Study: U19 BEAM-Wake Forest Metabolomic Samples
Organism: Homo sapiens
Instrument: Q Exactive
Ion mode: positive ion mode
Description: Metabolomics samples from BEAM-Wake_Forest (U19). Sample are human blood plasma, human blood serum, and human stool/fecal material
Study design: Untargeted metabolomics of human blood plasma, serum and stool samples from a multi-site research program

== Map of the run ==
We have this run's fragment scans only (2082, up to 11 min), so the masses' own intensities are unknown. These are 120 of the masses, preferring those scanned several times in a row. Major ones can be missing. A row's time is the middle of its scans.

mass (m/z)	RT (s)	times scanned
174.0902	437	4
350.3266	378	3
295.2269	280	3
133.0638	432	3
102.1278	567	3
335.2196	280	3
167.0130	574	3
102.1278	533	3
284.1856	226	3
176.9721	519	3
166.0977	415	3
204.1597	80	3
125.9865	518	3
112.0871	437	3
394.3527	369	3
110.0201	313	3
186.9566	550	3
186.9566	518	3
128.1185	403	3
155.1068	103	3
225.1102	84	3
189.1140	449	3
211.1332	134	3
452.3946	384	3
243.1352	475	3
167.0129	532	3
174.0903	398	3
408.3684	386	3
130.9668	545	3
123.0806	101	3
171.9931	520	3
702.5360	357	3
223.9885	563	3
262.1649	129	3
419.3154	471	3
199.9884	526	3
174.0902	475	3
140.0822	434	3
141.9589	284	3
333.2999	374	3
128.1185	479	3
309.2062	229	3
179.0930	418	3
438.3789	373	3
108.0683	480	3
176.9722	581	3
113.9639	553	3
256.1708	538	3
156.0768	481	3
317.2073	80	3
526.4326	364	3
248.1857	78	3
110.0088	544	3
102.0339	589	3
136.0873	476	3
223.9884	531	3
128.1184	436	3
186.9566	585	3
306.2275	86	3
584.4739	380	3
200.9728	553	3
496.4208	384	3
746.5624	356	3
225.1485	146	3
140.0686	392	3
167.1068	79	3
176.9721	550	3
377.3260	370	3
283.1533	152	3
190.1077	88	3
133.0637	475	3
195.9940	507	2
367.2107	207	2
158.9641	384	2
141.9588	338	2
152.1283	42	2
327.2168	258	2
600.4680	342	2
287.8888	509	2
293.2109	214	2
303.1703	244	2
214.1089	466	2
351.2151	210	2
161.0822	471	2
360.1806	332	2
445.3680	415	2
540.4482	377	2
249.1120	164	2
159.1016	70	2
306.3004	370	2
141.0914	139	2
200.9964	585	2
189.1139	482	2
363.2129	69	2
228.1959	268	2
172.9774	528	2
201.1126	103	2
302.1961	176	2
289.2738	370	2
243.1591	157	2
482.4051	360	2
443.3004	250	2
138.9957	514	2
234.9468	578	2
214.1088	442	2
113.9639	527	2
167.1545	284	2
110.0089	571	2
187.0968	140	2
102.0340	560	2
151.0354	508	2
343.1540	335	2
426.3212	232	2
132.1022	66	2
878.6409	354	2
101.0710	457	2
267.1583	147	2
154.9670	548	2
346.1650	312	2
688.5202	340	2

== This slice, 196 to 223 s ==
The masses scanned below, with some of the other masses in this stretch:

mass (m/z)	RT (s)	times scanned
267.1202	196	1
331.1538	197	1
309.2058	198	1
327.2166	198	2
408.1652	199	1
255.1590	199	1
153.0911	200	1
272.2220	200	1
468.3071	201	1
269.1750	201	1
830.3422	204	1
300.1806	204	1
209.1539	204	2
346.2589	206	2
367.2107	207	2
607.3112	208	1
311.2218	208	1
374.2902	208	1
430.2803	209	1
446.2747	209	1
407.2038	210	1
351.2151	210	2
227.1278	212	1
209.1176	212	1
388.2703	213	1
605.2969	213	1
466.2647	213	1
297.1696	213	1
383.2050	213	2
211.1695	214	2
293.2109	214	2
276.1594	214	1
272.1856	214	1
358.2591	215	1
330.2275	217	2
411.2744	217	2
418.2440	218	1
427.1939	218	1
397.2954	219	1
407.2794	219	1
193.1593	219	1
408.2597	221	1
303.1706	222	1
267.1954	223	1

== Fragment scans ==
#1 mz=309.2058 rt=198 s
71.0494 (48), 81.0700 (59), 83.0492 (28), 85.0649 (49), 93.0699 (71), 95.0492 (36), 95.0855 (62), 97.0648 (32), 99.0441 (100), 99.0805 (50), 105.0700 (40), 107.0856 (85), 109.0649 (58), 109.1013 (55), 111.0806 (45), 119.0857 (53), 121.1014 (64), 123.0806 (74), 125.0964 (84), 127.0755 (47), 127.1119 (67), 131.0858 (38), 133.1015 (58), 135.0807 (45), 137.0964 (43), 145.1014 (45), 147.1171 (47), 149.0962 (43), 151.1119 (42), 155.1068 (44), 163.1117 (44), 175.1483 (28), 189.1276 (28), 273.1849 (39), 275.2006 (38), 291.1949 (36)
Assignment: Composition C18H29O4+; not identified further.
Assigned peaks:
71.0494 C4H7O+
81.0700 C6H9+
83.0492 C5H7O+
85.0649 C5H9O+
93.0699 C7H9+
95.0492 C6H7O+
95.0855 C7H11+
97.0648 C6H9O+
99.0441 C5H7O2+
99.0805 C6H11O+
105.0700 C8H9+
107.0856 C8H11+
109.0649 C7H9O+
109.1013 C8H13+
111.0806 C7H11O+
119.0857 C9H11+
121.1014 C9H13+
123.0806 C8H11O+
125.0964 C8H13O+
127.0755 C7H11O2+
127.1119 C8H15O+
131.0858 C10H11+
133.1015 C10H13+
135.0807 C9H11O+
137.0964 C9H13O+
145.1014 C11H13+
147.1171 C11H15+
149.0962 C10H13O+
151.1119 C10H15O+
155.1068 C9H15O2+
163.1117 C11H15O+
175.1483 C13H19+
189.1276 C13H17O+
273.1849 C18H25O2+ loss of 2 H2O

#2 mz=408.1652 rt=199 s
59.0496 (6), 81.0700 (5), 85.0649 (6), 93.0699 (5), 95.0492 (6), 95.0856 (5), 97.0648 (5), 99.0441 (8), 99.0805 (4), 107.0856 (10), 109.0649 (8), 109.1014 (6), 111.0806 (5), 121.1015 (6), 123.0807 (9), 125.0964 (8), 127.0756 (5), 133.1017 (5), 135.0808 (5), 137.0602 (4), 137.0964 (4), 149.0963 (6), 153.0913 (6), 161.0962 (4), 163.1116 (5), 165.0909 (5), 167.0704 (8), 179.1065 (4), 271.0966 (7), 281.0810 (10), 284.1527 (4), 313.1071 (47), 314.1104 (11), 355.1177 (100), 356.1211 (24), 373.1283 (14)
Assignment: Composition C20H26NO8+; not identified further.
Possible structures for C20H22O8 [M+NH4]+ (probability):
COc1cc(CCC(=O)O)cc(-c2cc(CCC(=O)O)cc(OC)c2O)c1O 43%
COc1ccc(-c2c(C(=O)O)cc(OC)c(OC)c2OC)c(CCC(=O)O)c1 5%
other 52%
Assigned peaks:
59.0496 C3H7O+
81.0700 C6H9+
85.0649 C5H9O+
93.0699 C7H9+
95.0492 C6H7O+
95.0856 C7H11+
97.0648 C6H9O+
99.0441 C5H7O2+
99.0805 C6H11O+
107.0856 C8H11+
109.0649 C7H9O+
109.1014 C8H13+
111.0806 C7H11O+
121.1015 C9H13+
123.0807 C8H11O+
125.0964 C8H13O+
127.0756 C7H11O2+
133.1017 C10H13+
135.0808 C9H11O+
137.0602 C8H9O2+
137.0964 C9H13O+
149.0963 C10H13O+
153.0913 C9H13O2+
161.0962 C11H13O+
163.1116 C11H15O+
165.0909 C10H13O2+
167.0704 C9H11O3+
179.1065 C11H15O2+
271.0966 C16H15O4+
281.0810 C17H13O4+
313.1071 C18H17O5+
355.1177 C20H19O6+ loss of 2 H2O + NH3
373.1283 C20H21O7+ loss of H2O + NH3

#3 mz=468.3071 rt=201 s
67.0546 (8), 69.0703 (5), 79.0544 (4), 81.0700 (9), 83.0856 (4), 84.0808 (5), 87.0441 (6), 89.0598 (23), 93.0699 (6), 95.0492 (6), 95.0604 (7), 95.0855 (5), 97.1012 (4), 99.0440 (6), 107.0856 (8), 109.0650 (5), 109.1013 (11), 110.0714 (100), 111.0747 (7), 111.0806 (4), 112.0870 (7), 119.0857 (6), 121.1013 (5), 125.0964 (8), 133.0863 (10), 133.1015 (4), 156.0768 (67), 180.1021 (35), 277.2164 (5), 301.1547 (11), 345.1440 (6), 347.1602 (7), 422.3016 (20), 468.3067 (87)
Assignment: Likely formula C24H41N3O6 ([M+H]+, ion C24H42N3O6+).
Assigned peaks:
67.0546 C5H7+
69.0703 C5H9+
79.0544 C6H7+
81.0700 C6H9+
83.0856 C6H11+
84.0808 C5H10N+
87.0441 C4H7O2+
93.0699 C7H9+
95.0492 C6H7O+
95.0604 C5H7N2+
95.0855 C7H11+
97.1012 C7H13+
99.0440 C5H7O2+
107.0856 C8H11+
109.0650 C7H9O+
109.1013 C8H13+
110.0714 C5H8N3+
111.0806 C7H11O+
112.0870 C5H10N3+
119.0857 C9H11+
121.1013 C9H13+
125.0964 C8H13O+
133.1015 C10H13+
156.0768 C6H10N3O2+
180.1021 C10H14NO2+
277.2164 C18H29O2+
422.3016 C23H40N3O4+ loss of CH2O2
468.3067 C24H42N3O6+ precursor

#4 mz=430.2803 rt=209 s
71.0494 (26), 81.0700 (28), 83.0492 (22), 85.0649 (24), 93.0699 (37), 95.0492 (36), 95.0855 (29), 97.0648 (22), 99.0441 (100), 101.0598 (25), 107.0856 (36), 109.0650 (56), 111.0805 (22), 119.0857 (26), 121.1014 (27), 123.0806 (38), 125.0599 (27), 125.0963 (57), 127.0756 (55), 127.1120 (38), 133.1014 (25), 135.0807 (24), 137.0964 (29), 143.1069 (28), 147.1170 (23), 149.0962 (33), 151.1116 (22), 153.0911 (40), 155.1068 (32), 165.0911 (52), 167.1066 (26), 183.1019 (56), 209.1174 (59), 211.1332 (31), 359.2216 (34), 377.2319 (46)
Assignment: Likely formula C22H36O7 ([M+NH4]+, ion C22H40NO7+). A better scan would help confirm this.
Assigned peaks:
71.0494 C4H7O+
81.0700 C6H9+
83.0492 C5H7O+
85.0649 C5H9O+
93.0699 C7H9+
95.0492 C6H7O+
95.0855 C7H11+
97.0648 C6H9O+
99.0441 C5H7O2+
101.0598 C5H9O2+
107.0856 C8H11+
109.0650 C7H9O+
111.0805 C7H11O+
119.0857 C9H11+
121.1014 C9H13+
123.0806 C8H11O+
125.0599 C7H9O2+
125.0963 C8H13O+
127.0756 C7H11O2+
127.1120 C8H15O+
133.1014 C10H13+
135.0807 C9H11O+
137.0964 C9H13O+
143.1069 C8H15O2+
147.1170 C11H15+
149.0962 C10H13O+
151.1116 C10H15O+
153.0911 C9H13O2+
155.1068 C9H15O2+
165.0911 C10H13O2+
167.1066 C10H15O2+
183.1019 C10H15O3+
209.1174 C12H17O3+
211.1332 C12H19O3+
359.2216 C22H31O4+
377.2319 C22H33O5+ loss of 2 H2O + NH3

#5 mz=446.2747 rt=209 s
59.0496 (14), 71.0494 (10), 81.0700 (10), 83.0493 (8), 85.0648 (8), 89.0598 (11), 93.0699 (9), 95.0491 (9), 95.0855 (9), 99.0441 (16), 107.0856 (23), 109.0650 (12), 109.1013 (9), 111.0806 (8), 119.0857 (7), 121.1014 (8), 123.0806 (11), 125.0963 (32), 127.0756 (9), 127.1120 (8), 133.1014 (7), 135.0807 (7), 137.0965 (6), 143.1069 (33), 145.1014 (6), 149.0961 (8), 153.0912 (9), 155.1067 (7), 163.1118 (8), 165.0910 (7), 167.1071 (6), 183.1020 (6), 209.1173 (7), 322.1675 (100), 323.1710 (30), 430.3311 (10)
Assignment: Likely formula C22H36O8 ([M+NH4]+, ion C22H40NO8+).
Assigned peaks:
59.0496 C3H7O+
71.0494 C4H7O+
81.0700 C6H9+
83.0493 C5H7O+
85.0648 C5H9O+
89.0598 C4H9O2+
93.0699 C7H9+
95.0491 C6H7O+
95.0855 C7H11+
99.0441 C5H7O2+
107.0856 C8H11+
109.0650 C7H9O+
109.1013 C8H13+
111.0806 C7H11O+
119.0857 C9H11+
121.1014 C9H13+
123.0806 C8H11O+
125.0963 C8H13O+
127.0756 C7H11O2+
127.1120 C8H15O+
133.1014 C10H13+
135.0807 C9H11O+
137.0965 C9H13O+
143.1069 C8H15O2+
145.1014 C11H13+
149.0961 C10H13O+
153.0912 C9H13O2+
155.1067 C9H15O2+
163.1118 C11H15O+
165.0910 C10H13O2+
167.1071 C10H15O2+
183.1020 C10H15O3+
209.1173 C12H17O3+

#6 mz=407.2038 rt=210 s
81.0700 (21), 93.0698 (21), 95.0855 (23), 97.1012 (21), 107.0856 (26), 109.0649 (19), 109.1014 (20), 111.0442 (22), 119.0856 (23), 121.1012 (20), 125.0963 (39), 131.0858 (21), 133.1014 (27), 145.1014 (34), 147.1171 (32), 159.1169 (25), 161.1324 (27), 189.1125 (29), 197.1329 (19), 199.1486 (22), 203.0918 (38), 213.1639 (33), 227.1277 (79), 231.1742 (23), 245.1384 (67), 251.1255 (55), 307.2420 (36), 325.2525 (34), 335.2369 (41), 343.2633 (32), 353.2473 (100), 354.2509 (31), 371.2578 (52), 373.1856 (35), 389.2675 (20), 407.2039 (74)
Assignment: Best ion formula, uncertain: C20H32NaO7+.
Assigned peaks:
81.0700 C6H9+
93.0698 C7H9+
95.0855 C7H11+
97.1012 C7H13+
107.0856 C8H11+
109.0649 C7H9O+
109.1014 C8H13+
111.0442 C6H7O2+
119.0856 C9H11+
121.1012 C9H13+
125.0963 C8H13O+
131.0858 C10H11+
133.1014 C10H13+
145.1014 C11H13+
147.1171 C11H15+
159.1169 C12H15+
161.1324 C12H17+
189.1125 C9H17O4+
197.1329 C15H17+
199.1486 C15H19+
203.0918 C9H15O5+
213.1639 C16H21+
227.1277 C12H19O4+
231.1742 C16H23O+
245.1384 C12H21O5+
251.1255 C12H20NaO4+
407.2039 C20H32NaO7+ precursor

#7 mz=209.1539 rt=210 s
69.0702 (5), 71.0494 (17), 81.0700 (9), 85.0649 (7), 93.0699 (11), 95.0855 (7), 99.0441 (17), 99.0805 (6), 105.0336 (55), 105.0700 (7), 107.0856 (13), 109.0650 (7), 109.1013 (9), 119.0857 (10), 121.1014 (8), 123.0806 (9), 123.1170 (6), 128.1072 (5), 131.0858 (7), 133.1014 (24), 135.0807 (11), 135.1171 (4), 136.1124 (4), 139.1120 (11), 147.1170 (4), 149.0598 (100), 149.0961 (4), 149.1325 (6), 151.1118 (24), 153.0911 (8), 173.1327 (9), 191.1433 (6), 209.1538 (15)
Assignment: Likely formula C13H20O2 ([M+H]+, ion C13H21O2+).
Possible structures for C13H20O2 [M+H]+ (probability):
CC(=O)C=CC12OC1(C)CCCC2(C)C 13%
CC1=CC(=O)CC(C)(C)C1C=CC(C)O 6%
other 81%
Assigned peaks:
69.0702 C5H9+
71.0494 C4H7O+
81.0700 C6H9+
85.0649 C5H9O+
93.0699 C7H9+
95.0855 C7H11+
99.0441 C5H7O2+
99.0805 C6H11O+
105.0336 C7H5O+
105.0700 C8H9+
107.0856 C8H11+
109.0650 C7H9O+
109.1013 C8H13+
119.0857 C9H11+ loss of C4H10O2
121.1014 C9H13+ loss of C4H8O2
123.0806 C8H11O+ loss of C5H10O
123.1170 C9H15+ loss of C4H6O2
131.0858 C10H11+
133.1014 C10H13+ loss of C3H8O2
135.0807 C9H11O+ loss of C4H10O
135.1171 C10H15+ loss of C3H6O2
139.1120 C9H15O+ loss of C4H6O
147.1170 C11H15+ loss of C2H6O2
149.0961 C10H13O+ loss of C3H8O
149.1325 C11H17+ loss of C2H4O2
151.1118 C10H15O+ loss of C3H6O
153.0911 C9H13O2+ loss of C4H8
173.1327 C13H17+ loss of 2 H2O
191.1433 C13H19O+ loss of H2O
209.1538 C13H21O2+ precursor

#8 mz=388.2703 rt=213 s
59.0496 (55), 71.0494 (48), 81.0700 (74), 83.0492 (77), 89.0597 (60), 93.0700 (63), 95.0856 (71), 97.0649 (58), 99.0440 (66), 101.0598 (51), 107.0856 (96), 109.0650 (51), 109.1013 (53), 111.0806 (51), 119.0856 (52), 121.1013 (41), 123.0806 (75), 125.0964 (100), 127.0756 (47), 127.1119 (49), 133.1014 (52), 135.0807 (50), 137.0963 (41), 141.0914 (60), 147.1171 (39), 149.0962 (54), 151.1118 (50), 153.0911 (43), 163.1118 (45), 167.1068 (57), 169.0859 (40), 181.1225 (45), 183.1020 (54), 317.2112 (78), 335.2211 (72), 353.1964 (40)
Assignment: Best ion formula, uncertain: C20H38NO6+.
Assigned peaks:
59.0496 C3H7O+
71.0494 C4H7O+
81.0700 C6H9+
83.0492 C5H7O+
89.0597 C4H9O2+
93.0700 C7H9+
95.0856 C7H11+
97.0649 C6H9O+
99.0440 C5H7O2+
101.0598 C5H9O2+
107.0856 C8H11+
109.0650 C7H9O+
109.1013 C8H13+
111.0806 C7H11O+
119.0856 C9H11+
121.1013 C9H13+
123.0806 C8H11O+
125.0964 C8H13O+
127.0756 C7H11O2+
127.1119 C8H15O+
133.1014 C10H13+
135.0807 C9H11O+
137.0963 C9H13O+
141.0914 C8H13O2+
147.1171 C11H15+
149.0962 C10H13O+
151.1118 C10H15O+
153.0911 C9H13O2+
163.1118 C11H15O+
167.1068 C10H15O2+
169.0859 C9H13O3+
181.1225 C11H17O2+
183.1020 C10H15O3+
317.2112 C20H29O3+

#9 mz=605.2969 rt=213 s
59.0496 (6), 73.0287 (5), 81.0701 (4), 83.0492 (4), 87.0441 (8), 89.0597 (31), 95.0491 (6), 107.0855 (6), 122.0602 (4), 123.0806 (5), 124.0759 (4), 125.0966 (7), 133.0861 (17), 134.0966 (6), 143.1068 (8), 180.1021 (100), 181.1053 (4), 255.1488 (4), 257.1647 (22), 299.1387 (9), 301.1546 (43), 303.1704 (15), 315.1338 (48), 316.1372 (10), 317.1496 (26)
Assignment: Best ion formula, uncertain: C33H41N4O7+. Likely class: Tetrapyrroles and derivatives.
Assigned peaks:
59.0496 C3H7O+
73.0287 C3H5O2+
81.0701 C6H9+
83.0492 C5H7O+
87.0441 C4H7O2+
95.0491 C6H7O+
107.0855 C8H11+
122.0602 C7H8NO+
123.0806 C8H11O+
124.0759 C7H10NO+
125.0966 C8H13O+
134.0966 C9H12N+
143.1068 C8H15O2+
180.1021 C10H14NO2+
255.1488 C16H19N2O+
257.1647 C16H21N2O+
299.1387 C17H19N2O3+
301.1546 C17H21N2O3+
303.1704 C17H23N2O3+
315.1338 C17H19N2O4+
317.1496 C17H21N2O4+

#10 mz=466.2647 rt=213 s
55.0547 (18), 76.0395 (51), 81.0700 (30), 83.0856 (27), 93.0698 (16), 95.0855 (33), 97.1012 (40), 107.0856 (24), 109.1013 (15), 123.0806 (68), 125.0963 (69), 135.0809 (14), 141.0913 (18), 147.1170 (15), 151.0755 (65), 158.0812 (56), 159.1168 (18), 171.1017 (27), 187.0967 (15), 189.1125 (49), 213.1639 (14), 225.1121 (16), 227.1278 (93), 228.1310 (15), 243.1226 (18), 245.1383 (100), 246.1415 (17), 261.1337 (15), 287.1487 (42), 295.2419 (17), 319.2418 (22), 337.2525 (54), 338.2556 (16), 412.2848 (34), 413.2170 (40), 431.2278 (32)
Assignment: Composition C21H40NO10+; not identified further.
Assigned peaks:
55.0547 C4H7+
81.0700 C6H9+
83.0856 C6H11+
93.0698 C7H9+
95.0855 C7H11+
97.1012 C7H13+
107.0856 C8H11+
109.1013 C8H13+
123.0806 C8H11O+
125.0963 C8H13O+
135.0809 C9H11O+
141.0913 C8H13O2+
147.1170 C11H15+
151.0755 C9H11O2+
158.0812 C7H12NO3+
159.1168 C12H15+
171.1017 C9H15O3+
187.0967 C9H15O4+
189.1125 C9H17O4+
213.1639 C16H21+
225.1121 C12H17O4+
227.1278 C12H19O4+
243.1226 C12H19O5+
245.1383 C12H21O5+
261.1337 C12H21O6+
287.1487 C14H23O6+
413.2170 C21H33O8+ loss of 2 H2O + NH3
431.2278 C21H35O9+ loss of H2O + NH3

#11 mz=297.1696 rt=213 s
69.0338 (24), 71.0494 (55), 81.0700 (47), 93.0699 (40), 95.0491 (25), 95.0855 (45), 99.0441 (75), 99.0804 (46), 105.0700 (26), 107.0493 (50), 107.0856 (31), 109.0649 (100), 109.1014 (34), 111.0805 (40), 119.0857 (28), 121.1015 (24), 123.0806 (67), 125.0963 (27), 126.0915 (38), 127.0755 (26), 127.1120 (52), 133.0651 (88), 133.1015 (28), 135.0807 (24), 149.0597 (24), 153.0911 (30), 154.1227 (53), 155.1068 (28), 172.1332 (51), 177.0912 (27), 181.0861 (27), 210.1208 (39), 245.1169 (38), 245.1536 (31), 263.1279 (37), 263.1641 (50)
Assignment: Best ion formula, uncertain: C16H25O5+.
Assigned peaks:
69.0338 C4H5O+
71.0494 C4H7O+
81.0700 C6H9+
93.0699 C7H9+
95.0491 C6H7O+
95.0855 C7H11+
99.0441 C5H7O2+
99.0804 C6H11O+
105.0700 C8H9+
107.0493 C7H7O+
107.0856 C8H11+
109.0649 C7H9O+
109.1014 C8H13+
111.0805 C7H11O+
119.0857 C9H11+
121.1015 C9H13+
123.0806 C8H11O+
125.0963 C8H13O+
127.0755 C7H11O2+
127.1120 C8H15O+
133.0651 C9H9O+
133.1015 C10H13+
135.0807 C9H11O+
149.0597 C9H9O2+
153.0911 C9H13O2+
155.1068 C9H15O2+
177.0912 C11H13O2+
181.0861 C10H13O3+
245.1169 C15H17O3+
263.1279 C15H19O4+

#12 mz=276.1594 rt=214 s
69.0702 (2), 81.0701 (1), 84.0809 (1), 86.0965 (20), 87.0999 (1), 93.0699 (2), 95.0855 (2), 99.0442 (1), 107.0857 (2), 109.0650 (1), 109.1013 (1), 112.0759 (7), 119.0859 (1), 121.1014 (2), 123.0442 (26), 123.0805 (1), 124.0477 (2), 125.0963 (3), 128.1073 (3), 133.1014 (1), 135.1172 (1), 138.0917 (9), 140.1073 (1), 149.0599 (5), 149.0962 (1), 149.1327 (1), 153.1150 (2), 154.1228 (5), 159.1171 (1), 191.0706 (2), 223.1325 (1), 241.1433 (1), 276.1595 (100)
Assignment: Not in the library, but it fragments like Piperanine (O=C(C=CCCc1ccc2c(c1)OCO2)N1CCCCC1) offset by -12.0000 = -C. Likely C16H21NO3, observed as [M+H]+. The scaffold is a hypothesis.
Assigned peaks:
69.0702 C5H9+
84.0809 C5H10N+
86.0965 C5H12N+
112.0759 C6H10NO+
123.0442 C7H7O2+
128.1073 C7H14NO+
138.0917 C8H12NO+
140.1073 C8H14NO+
149.0599 C9H9O2+
154.1228 C9H16NO+
191.0706 C11H11O3+ loss of C5H11N
276.1595 C16H22NO3+ precursor

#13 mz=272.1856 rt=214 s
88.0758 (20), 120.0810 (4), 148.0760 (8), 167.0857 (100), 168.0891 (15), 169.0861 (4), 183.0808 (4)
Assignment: Best ion formula, uncertain: C14H26NO4+. Some main peaks are unassigned, so the spectrum may be mixed.

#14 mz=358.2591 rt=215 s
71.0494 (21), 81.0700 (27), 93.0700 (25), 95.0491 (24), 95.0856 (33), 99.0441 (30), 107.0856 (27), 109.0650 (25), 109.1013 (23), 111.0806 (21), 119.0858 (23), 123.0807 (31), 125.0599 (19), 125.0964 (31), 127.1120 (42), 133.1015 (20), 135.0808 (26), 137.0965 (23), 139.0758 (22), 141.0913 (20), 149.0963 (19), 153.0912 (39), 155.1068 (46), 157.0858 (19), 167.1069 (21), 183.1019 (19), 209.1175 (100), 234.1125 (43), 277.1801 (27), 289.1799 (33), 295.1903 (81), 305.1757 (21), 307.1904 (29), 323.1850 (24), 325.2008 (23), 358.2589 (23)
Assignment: Best ion formula, uncertain: C19H36NO5+.
Assigned peaks:
71.0494 C4H7O+
81.0700 C6H9+
93.0700 C7H9+
95.0491 C6H7O+
95.0856 C7H11+
99.0441 C5H7O2+
107.0856 C8H11+
109.0650 C7H9O+
109.1013 C8H13+
111.0806 C7H11O+
119.0858 C9H11+
123.0807 C8H11O+
125.0599 C7H9O2+
125.0964 C8H13O+
127.1120 C8H15O+
133.1015 C10H13+
135.0808 C9H11O+
137.0965 C9H13O+
139.0758 C8H11O2+
141.0913 C8H13O2+
149.0963 C10H13O+
153.0912 C9H13O2+
155.1068 C9H15O2+
157.0858 C8H13O3+
167.1069 C10H15O2+
183.1019 C10H15O3+
277.1801 C17H25O3+
295.1903 C17H27O4+
358.2589 C19H36NO5+ precursor

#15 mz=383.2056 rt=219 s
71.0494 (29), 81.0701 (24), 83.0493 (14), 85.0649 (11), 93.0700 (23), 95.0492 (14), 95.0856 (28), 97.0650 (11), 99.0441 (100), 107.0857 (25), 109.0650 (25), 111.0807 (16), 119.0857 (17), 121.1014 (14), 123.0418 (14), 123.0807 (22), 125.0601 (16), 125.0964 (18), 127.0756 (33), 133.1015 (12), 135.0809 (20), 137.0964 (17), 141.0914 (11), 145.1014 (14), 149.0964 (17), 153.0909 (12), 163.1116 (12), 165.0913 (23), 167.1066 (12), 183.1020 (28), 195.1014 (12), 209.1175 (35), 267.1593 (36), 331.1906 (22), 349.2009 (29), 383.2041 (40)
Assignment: Best ion formula, uncertain: C18H32NaO7+. This ion alone may not settle the call.
Assigned peaks:
71.0494 C4H7O+
81.0701 C6H9+
83.0493 C5H7O+
85.0649 C5H9O+
93.0700 C7H9+
95.0492 C6H7O+
95.0856 C7H11+
97.0650 C6H9O+
99.0441 C5H7O2+
107.0857 C8H11+
109.0650 C7H9O+
111.0807 C7H11O+
119.0857 C9H11+
121.1014 C9H13+
123.0418 C5H8NaO2+
123.0807 C8H11O+
125.0601 C7H9O2+
125.0964 C8H13O+
127.0756 C7H11O2+
133.1015 C10H13+
135.0809 C9H11O+
137.0964 C9H13O+
141.0914 C8H13O2+
145.1014 C11H13+
149.0964 C10H13O+
153.0909 C9H13O2+
163.1116 C11H15O+
165.0913 C10H13O2+
167.1066 C10H15O2+
183.1020 C10H15O3+
195.1014 C11H15O3+
209.1175 C12H17O3+
267.1593 C15H23O4+
383.2041 C18H32NaO7+ precursor

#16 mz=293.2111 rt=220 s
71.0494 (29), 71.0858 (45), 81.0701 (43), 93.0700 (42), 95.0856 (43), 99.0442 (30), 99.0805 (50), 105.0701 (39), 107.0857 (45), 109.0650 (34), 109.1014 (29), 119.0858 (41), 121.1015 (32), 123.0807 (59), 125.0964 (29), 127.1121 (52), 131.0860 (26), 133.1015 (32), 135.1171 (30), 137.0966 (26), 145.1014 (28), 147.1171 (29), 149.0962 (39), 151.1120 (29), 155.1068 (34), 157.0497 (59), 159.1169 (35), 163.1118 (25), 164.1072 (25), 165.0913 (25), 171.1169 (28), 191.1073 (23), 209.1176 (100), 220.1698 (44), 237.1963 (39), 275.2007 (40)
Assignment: Likely formula C18H28O3 ([M+H]+, ion C18H29O3+).
Assigned peaks:
71.0494 C4H7O+
71.0858 C5H11+
81.0701 C6H9+
93.0700 C7H9+
95.0856 C7H11+
99.0442 C5H7O2+
99.0805 C6H11O+
105.0701 C8H9+
107.0857 C8H11+
109.0650 C7H9O+
109.1014 C8H13+
119.0858 C9H11+
121.1015 C9H13+
123.0807 C8H11O+
125.0964 C8H13O+
127.1121 C8H15O+
131.0860 C10H11+
133.1015 C10H13+
135.1171 C10H15+
137.0966 C9H13O+
145.1014 C11H13+
147.1171 C11H15+
149.0962 C10H13O+
151.1120 C10H15O+
155.1068 C9H15O2+
159.1169 C12H15+
163.1118 C11H15O+
165.0913 C10H13O2+
191.1073 C12H15O2+
209.1176 C12H17O3+ loss of C6H12
275.2007 C18H27O2+ loss of H2O

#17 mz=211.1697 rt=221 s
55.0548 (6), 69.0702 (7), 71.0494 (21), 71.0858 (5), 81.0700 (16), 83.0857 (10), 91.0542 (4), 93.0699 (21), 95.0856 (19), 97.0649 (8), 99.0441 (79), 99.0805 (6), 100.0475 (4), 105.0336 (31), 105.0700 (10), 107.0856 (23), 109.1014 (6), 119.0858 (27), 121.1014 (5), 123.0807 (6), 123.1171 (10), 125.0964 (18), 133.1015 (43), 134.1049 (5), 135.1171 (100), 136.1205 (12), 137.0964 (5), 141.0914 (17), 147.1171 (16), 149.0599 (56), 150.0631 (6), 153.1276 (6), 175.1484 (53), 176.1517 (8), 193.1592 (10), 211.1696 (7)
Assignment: Likely formula C13H22O2 ([M+H]+, ion C13H23O2+).
Possible structures for C13H22O2 [M+H]+ (probability):
4-(4-hydroxy-2,6,6-trimethylcyclohexen-1-yl)butan-2-one, CC(=O)CCC1=C(C)CC(O)CC1(C)C 6%
C=C1CCC(O)C(C)(C)C1CCC(C)=O 6%
CC(=O)CCC1C2(C)CCC(O2)C1(C)C 5%
other 83%
Assigned peaks:
55.0548 C4H7+
69.0702 C5H9+
71.0494 C4H7O+
71.0858 C5H11+
81.0700 C6H9+
83.0857 C6H11+
91.0542 C7H7+
93.0699 C7H9+
95.0856 C7H11+
97.0649 C6H9O+
99.0441 C5H7O2+
99.0805 C6H11O+
105.0700 C8H9+
107.0856 C8H11+
109.1014 C8H13+
121.1014 C9H13+ loss of C4H10O2
123.0807 C8H11O+ loss of C5H12O
123.1171 C9H15+ loss of C4H8O2
125.0964 C8H13O+ loss of C5H10O
133.1015 C10H13+
135.1171 C10H15+ loss of C3H8O2
137.0964 C9H13O+ loss of C4H10O
141.0914 C8H13O2+ loss of C5H10
147.1171 C11H15+
153.1276 C10H17O+ loss of C3H6O
175.1484 C13H19+ loss of 2 H2O
193.1592 C13H21O+ loss of H2O
211.1696 C13H23O2+ precursor

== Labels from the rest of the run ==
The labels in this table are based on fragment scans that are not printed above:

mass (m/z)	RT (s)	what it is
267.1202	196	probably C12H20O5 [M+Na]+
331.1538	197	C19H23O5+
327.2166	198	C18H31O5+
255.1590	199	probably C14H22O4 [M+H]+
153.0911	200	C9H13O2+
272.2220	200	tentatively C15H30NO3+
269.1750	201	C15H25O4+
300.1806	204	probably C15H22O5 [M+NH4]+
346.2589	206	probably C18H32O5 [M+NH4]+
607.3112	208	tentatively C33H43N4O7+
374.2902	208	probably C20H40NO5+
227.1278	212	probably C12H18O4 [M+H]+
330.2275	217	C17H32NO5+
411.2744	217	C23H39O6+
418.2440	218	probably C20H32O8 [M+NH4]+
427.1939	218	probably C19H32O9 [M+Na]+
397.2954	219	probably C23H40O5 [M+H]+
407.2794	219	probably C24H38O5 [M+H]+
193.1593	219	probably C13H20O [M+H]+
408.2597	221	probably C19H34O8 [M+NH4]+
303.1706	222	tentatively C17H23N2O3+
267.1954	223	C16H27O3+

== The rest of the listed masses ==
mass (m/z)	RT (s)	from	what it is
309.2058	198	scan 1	C18H29O4+
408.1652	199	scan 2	C20H26NO8+
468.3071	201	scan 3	probably C24H41N3O6 [M+H]+
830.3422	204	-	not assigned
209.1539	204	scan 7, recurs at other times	probably C13H20O2 [M+H]+ (perhaps background, or a peak's tail)
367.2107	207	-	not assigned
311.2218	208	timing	probably [M+H-H2O]+ of the molecule that gives 346.2589 (C18H32O5)
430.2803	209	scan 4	probably C22H36O7 [M+NH4]+
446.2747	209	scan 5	probably C22H36O8 [M+NH4]+
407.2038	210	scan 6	tentatively C20H32NaO7+
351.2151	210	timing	probably [M+Na]+ of the molecule that gives 346.2589 (C18H32O5)
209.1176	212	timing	probably [M+H-H2O]+ of the molecule that gives 227.1278 (C12H18O4)
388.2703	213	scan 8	tentatively C20H38NO6+
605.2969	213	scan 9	tentatively C33H41N4O7+
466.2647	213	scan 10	C21H40NO10+
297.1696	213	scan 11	tentatively C16H25O5+
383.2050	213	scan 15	tentatively C18H32NaO7+
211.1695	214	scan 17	probably C13H22O2 [M+H]+
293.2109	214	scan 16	probably C18H28O3 [M+H]+
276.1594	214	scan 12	probably C16H21NO3 [M+H]+
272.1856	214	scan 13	tentatively C14H26NO4+ (the spectrum may be mixed)
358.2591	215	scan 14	tentatively C19H36NO5+

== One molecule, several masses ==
- At 206 s, 3 masses probably come from one molecule, C18H32O5: 346.2589 [M+NH4]+, 351.2151 [M+Na]+ and 311.2218 [M+H-H2O]+.
- At 212 s, 2 masses probably come from one molecule, C12H18O4: 227.1278 [M+H]+ and 209.1176 [M+H-H2O]+.